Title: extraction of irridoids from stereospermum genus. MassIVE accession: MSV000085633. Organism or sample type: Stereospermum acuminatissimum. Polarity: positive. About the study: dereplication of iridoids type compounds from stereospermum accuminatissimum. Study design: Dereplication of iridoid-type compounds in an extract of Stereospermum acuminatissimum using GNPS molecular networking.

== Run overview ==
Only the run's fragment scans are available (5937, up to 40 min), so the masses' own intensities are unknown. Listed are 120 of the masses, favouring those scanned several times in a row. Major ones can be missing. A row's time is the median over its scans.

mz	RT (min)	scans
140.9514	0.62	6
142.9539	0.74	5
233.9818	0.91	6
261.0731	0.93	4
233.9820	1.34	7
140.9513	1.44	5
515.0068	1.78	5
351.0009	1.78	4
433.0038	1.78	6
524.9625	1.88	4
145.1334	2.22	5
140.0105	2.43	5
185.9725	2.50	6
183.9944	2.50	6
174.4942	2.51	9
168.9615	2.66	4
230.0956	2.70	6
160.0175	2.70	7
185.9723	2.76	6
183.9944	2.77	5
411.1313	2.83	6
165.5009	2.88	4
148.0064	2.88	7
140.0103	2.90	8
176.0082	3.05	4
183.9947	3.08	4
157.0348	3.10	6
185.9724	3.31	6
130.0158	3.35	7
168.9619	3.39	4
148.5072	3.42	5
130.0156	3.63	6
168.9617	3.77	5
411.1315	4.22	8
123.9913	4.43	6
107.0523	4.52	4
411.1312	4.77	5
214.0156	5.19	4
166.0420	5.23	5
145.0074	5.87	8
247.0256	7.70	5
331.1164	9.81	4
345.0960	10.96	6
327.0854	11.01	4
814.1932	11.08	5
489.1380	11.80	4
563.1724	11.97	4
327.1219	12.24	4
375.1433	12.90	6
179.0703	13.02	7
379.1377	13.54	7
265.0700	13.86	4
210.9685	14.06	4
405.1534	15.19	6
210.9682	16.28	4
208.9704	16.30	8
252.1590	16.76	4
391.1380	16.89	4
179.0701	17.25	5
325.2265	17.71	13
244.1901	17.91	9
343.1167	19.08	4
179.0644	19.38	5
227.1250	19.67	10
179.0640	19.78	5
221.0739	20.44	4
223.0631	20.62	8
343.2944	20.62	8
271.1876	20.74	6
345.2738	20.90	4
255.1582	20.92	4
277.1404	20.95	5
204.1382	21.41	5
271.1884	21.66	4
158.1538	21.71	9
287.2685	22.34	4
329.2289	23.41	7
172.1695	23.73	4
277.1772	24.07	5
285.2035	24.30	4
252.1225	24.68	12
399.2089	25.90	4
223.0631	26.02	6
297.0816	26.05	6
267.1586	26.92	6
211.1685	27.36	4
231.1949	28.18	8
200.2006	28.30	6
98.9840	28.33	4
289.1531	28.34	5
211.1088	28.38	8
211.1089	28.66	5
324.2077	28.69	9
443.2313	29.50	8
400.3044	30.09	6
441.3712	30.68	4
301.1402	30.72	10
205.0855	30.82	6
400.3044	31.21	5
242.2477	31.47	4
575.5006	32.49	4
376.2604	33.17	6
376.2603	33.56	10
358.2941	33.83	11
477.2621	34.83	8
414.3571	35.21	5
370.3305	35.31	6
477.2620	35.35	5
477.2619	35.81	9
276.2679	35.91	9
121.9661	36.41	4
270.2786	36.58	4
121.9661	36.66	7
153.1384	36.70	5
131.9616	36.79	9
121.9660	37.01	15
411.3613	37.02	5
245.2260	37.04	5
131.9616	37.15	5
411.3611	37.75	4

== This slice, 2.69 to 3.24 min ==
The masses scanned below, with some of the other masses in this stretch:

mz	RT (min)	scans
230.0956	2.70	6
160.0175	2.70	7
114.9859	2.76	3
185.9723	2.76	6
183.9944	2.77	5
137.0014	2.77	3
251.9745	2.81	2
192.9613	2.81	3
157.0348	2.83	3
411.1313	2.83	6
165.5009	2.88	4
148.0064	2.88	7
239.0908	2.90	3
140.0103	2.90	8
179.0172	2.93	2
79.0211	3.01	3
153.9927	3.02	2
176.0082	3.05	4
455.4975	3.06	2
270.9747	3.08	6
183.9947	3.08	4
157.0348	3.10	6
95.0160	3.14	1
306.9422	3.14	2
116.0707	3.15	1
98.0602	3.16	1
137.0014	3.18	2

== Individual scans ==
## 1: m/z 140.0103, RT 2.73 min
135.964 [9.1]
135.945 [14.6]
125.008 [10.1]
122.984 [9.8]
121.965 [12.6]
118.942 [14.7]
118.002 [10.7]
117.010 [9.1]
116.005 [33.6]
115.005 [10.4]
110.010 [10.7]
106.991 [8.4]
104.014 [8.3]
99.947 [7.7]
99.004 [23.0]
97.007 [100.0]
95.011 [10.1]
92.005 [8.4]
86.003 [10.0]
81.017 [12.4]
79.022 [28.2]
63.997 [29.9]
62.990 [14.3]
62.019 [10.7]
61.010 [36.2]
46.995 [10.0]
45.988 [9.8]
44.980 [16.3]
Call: Best ion formula, uncertain: C2H7NO4P+. Some main peaks are unassigned, so the spectrum may be mixed.

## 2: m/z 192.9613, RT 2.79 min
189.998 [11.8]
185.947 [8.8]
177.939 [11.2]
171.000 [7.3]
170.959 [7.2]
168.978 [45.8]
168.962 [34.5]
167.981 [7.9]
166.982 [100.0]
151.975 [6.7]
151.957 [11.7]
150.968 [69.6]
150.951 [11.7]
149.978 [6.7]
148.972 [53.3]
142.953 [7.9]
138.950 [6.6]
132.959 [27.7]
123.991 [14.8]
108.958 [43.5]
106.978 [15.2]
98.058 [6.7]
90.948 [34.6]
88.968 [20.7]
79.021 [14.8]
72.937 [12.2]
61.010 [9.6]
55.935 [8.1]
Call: Reads as inorganic or metal-containing ion. (p = 0.80)

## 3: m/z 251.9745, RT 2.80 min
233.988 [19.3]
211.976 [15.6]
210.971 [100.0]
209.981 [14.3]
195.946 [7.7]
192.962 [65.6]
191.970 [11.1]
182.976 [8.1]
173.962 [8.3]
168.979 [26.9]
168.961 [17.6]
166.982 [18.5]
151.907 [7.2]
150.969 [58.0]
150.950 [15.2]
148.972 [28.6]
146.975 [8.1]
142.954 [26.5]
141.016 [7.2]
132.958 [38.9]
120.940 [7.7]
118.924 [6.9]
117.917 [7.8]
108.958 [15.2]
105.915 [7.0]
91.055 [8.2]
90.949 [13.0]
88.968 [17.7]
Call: Reads as inorganic or metal-containing ion. (p = 0.80)

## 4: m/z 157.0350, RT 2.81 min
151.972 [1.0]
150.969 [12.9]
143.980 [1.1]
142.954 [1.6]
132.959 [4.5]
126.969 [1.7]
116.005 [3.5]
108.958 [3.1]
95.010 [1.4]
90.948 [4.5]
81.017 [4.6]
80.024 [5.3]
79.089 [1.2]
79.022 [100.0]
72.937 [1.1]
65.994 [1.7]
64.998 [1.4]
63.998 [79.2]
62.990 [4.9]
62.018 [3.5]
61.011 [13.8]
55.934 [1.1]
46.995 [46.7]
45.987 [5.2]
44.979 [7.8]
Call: Assigned ions: 79.022 C2H7OS+, 61.011 C2H5S+, 46.995 CH3S+, 44.979 CHS+. Best ion formula, uncertain: C4H13O2S2+. (p = 0.68)

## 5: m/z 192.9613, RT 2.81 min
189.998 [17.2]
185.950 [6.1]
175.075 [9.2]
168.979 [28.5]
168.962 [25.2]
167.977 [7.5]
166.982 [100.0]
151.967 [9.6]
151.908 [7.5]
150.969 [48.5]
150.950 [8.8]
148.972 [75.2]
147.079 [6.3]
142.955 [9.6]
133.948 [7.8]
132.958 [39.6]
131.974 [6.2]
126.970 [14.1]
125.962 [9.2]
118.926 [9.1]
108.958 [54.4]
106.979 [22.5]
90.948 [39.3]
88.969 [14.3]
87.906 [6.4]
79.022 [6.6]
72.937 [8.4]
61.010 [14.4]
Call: Reads as inorganic or metal-containing ion. (p = 0.80)

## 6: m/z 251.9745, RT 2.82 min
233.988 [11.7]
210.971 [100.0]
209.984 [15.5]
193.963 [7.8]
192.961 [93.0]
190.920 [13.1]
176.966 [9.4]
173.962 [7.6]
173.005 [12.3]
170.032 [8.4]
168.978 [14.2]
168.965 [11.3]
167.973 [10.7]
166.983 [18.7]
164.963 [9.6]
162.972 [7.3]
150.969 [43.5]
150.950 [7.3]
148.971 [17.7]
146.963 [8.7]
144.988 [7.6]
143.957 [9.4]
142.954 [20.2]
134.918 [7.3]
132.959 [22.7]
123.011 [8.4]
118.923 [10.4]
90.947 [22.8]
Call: Reads as inorganic or metal-containing ion. (p = 0.80)

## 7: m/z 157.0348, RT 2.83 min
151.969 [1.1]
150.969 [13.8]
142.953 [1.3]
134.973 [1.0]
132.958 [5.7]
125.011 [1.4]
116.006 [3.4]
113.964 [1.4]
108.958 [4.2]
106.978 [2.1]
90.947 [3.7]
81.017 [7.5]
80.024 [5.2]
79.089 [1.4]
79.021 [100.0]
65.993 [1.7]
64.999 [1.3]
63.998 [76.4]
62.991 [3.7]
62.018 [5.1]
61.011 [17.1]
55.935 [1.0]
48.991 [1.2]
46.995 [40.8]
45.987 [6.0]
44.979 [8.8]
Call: Best ion formula, uncertain: C4H13O2S2+. (p = 0.68)

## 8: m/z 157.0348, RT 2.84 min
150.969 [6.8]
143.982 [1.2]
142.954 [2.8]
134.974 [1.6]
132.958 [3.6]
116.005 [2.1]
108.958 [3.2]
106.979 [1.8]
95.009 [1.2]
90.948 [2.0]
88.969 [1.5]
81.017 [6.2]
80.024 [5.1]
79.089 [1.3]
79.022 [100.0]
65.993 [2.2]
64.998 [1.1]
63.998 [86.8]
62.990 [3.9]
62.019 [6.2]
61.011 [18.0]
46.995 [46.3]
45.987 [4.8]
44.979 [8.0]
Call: Peaks explained: 79.022 C2H7OS+, 46.995 CH3S+. Best ion formula, uncertain: C4H13O2S2+. (p = 0.68)

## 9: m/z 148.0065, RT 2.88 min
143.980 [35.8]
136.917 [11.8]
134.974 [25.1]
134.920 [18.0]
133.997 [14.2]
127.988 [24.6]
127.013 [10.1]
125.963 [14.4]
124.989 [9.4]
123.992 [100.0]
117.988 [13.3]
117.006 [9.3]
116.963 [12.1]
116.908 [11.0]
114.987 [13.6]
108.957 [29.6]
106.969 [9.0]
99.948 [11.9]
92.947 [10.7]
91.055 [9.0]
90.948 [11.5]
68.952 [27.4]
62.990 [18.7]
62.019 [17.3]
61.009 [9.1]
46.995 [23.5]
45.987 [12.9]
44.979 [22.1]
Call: No confident match or formula.

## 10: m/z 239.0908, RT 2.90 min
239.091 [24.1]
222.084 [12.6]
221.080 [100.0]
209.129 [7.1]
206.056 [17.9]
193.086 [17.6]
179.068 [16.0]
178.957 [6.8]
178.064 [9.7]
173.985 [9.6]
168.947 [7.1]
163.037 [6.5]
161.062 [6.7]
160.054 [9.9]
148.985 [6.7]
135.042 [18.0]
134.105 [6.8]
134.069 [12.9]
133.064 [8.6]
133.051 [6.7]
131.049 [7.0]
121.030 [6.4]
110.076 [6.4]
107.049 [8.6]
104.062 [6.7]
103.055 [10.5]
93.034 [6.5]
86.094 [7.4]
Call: Peaks explained: 221.080 C12H13O4+, 193.086 C11H13O3+, 107.049 C7H7O+, 103.055 C8H7+. Composition C12H15O5+; not identified further. (p = 0.99)

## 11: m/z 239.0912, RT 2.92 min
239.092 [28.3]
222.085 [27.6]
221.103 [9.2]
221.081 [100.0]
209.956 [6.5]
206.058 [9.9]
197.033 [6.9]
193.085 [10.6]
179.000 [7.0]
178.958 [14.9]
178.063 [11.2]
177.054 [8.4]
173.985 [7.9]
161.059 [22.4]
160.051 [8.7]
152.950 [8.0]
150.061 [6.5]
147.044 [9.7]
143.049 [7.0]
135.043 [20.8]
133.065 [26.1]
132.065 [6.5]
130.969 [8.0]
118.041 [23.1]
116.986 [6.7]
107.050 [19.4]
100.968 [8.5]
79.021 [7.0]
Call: Fragments: 221.081 C12H13O4+, 161.059 C10H9O2+, 147.044 C9H7O2+, 133.065 C9H9O+. Best ion formula, uncertain: C12H15O5+. (p = 0.74)

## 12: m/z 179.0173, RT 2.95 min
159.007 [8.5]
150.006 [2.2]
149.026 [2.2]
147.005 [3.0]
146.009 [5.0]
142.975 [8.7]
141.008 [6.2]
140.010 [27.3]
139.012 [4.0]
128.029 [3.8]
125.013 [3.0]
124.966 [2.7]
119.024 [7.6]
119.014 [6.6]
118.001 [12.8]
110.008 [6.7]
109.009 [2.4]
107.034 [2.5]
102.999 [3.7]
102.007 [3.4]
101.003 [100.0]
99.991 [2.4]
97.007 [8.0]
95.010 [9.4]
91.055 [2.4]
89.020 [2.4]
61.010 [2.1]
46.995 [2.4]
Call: [2M+Na]+ of C2H6OS; best candidate, uncertain: Dimethyl sulfoxide, C[S+](C)[O-]. Another ion of the same compound would help confirm this. (p = 0.70)

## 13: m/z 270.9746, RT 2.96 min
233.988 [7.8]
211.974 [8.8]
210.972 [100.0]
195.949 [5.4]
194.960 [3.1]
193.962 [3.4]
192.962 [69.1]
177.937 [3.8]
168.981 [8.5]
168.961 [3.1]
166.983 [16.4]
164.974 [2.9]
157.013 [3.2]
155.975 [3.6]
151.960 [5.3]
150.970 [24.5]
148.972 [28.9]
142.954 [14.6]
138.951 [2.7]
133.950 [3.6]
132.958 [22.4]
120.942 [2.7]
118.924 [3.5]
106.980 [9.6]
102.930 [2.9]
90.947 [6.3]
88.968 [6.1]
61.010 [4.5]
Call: Reads as inorganic or metal-containing ion. (p = 0.80)

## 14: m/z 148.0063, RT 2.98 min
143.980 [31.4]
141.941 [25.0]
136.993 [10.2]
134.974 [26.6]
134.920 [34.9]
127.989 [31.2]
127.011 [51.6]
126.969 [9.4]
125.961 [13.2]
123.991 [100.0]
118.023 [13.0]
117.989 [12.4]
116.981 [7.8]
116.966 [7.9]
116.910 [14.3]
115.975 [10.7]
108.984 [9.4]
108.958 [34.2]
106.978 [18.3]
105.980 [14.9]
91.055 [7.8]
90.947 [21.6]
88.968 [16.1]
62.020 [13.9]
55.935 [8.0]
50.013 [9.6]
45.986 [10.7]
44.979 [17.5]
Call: Reads as inorganic or metal-containing ion. (p = 0.65)

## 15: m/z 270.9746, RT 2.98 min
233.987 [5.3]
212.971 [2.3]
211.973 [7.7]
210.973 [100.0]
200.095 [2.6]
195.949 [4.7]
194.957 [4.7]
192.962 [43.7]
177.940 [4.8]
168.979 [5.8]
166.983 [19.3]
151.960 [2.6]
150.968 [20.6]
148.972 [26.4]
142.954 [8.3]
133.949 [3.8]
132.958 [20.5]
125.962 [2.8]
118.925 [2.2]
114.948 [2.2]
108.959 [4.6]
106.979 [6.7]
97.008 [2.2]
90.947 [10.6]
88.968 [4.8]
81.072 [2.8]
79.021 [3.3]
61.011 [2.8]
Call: Reads as inorganic or metal-containing ion. (p = 0.80)

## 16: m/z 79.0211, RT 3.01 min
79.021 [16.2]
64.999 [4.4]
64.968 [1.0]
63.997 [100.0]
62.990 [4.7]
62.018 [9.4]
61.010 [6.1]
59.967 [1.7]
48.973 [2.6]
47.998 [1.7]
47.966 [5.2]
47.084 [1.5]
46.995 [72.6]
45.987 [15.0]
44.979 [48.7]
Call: Fragments: 62.990 CH3OS+, 61.010 C2H5S+, 46.995 CH3S+, 44.979 CHS+. Composition C2H7OS+; not identified further. (p = 0.93) Class: Sulfoxides.

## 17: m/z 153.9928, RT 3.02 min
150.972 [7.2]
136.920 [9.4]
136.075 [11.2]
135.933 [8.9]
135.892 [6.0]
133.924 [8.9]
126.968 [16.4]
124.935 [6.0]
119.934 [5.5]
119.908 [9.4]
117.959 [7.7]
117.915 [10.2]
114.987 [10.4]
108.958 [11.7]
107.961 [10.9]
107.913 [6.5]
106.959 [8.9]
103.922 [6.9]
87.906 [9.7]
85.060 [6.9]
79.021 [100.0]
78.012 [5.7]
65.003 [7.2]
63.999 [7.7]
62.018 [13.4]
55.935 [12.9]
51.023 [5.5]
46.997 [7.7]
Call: Reads as inorganic or metal-containing ion. (p = 0.65)

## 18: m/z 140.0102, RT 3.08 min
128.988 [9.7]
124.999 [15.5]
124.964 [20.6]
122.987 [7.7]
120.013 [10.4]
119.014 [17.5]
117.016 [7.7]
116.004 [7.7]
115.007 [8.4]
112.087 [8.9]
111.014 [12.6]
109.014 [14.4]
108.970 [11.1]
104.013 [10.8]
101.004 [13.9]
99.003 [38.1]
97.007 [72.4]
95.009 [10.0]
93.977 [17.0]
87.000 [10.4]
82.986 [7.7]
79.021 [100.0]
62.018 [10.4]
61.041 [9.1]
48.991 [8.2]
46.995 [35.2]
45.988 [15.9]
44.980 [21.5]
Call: Best ion formula, uncertain: C2H7NO4P+. Some main peaks are unassigned, so the spectrum may be mixed.

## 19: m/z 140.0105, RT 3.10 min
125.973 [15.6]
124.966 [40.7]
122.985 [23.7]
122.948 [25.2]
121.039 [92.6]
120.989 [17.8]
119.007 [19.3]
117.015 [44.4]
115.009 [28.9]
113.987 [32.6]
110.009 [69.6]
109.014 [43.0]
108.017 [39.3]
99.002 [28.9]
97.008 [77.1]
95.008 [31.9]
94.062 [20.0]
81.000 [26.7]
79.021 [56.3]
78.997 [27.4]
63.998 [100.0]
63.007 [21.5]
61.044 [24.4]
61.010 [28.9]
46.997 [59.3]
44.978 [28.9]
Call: Neutral losses: NH3 to 122.985.

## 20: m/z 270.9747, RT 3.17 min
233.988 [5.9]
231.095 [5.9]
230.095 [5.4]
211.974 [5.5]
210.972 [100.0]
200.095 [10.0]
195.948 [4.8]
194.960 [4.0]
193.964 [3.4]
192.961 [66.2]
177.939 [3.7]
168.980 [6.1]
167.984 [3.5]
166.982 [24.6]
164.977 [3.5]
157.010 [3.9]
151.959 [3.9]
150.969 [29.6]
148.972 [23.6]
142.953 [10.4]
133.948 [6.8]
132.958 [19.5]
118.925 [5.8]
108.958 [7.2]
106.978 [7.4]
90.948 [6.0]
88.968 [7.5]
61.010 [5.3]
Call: Reads as inorganic or metal-containing ion. (p = 0.80)

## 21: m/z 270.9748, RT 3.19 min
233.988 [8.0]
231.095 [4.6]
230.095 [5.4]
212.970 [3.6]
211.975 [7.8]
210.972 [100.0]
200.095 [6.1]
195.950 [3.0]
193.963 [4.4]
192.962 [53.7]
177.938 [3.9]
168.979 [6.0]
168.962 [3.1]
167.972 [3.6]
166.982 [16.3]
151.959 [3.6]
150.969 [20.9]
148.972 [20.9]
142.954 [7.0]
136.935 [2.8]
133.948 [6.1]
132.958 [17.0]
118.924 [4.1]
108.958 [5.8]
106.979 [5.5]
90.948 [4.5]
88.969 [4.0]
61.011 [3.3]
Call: Reads as inorganic or metal-containing ion. (p = 0.80)

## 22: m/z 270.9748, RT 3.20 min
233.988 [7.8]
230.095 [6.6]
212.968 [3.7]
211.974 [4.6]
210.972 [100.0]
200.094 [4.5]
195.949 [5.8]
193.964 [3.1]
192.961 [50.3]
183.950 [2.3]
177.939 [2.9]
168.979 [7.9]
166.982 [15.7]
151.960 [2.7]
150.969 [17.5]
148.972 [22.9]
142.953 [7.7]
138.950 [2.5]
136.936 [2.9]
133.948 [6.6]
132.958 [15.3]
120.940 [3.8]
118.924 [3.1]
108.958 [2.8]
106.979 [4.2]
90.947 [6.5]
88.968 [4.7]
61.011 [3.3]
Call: Reads as inorganic or metal-containing ion. (p = 0.80)

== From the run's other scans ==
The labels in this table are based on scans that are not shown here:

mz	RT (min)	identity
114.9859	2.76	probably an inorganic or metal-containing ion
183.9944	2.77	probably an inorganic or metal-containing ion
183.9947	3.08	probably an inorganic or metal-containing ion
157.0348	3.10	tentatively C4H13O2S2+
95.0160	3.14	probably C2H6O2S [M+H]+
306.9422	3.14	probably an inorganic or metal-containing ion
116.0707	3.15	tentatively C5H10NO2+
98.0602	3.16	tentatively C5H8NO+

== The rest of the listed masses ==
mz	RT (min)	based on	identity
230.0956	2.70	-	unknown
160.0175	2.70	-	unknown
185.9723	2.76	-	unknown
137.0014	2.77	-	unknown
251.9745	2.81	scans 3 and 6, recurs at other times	probably an inorganic or metal-containing ion (perhaps background, or a peak's tail)
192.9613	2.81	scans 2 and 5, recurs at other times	probably an inorganic or metal-containing ion (perhaps background, or a peak's tail)
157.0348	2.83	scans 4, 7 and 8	tentatively C4H13O2S2+
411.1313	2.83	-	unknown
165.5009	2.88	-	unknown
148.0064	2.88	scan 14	probably an inorganic or metal-containing ion
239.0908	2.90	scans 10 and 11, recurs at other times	C12H15O5+ (perhaps background, or a peak's tail)
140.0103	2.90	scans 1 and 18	tentatively C2H7NO4P+ (the spectrum may be mixed)
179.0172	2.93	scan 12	tentatively Dimethyl sulfoxide, C2H6OS [2M+Na]+, usually a lab contaminant
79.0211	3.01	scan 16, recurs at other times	C2H7OS+ (perhaps background, or a peak's tail)
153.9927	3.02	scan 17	probably an inorganic or metal-containing ion
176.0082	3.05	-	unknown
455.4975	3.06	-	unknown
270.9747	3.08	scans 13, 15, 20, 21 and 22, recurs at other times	probably an inorganic or metal-containing ion (perhaps background, or a peak's tail)
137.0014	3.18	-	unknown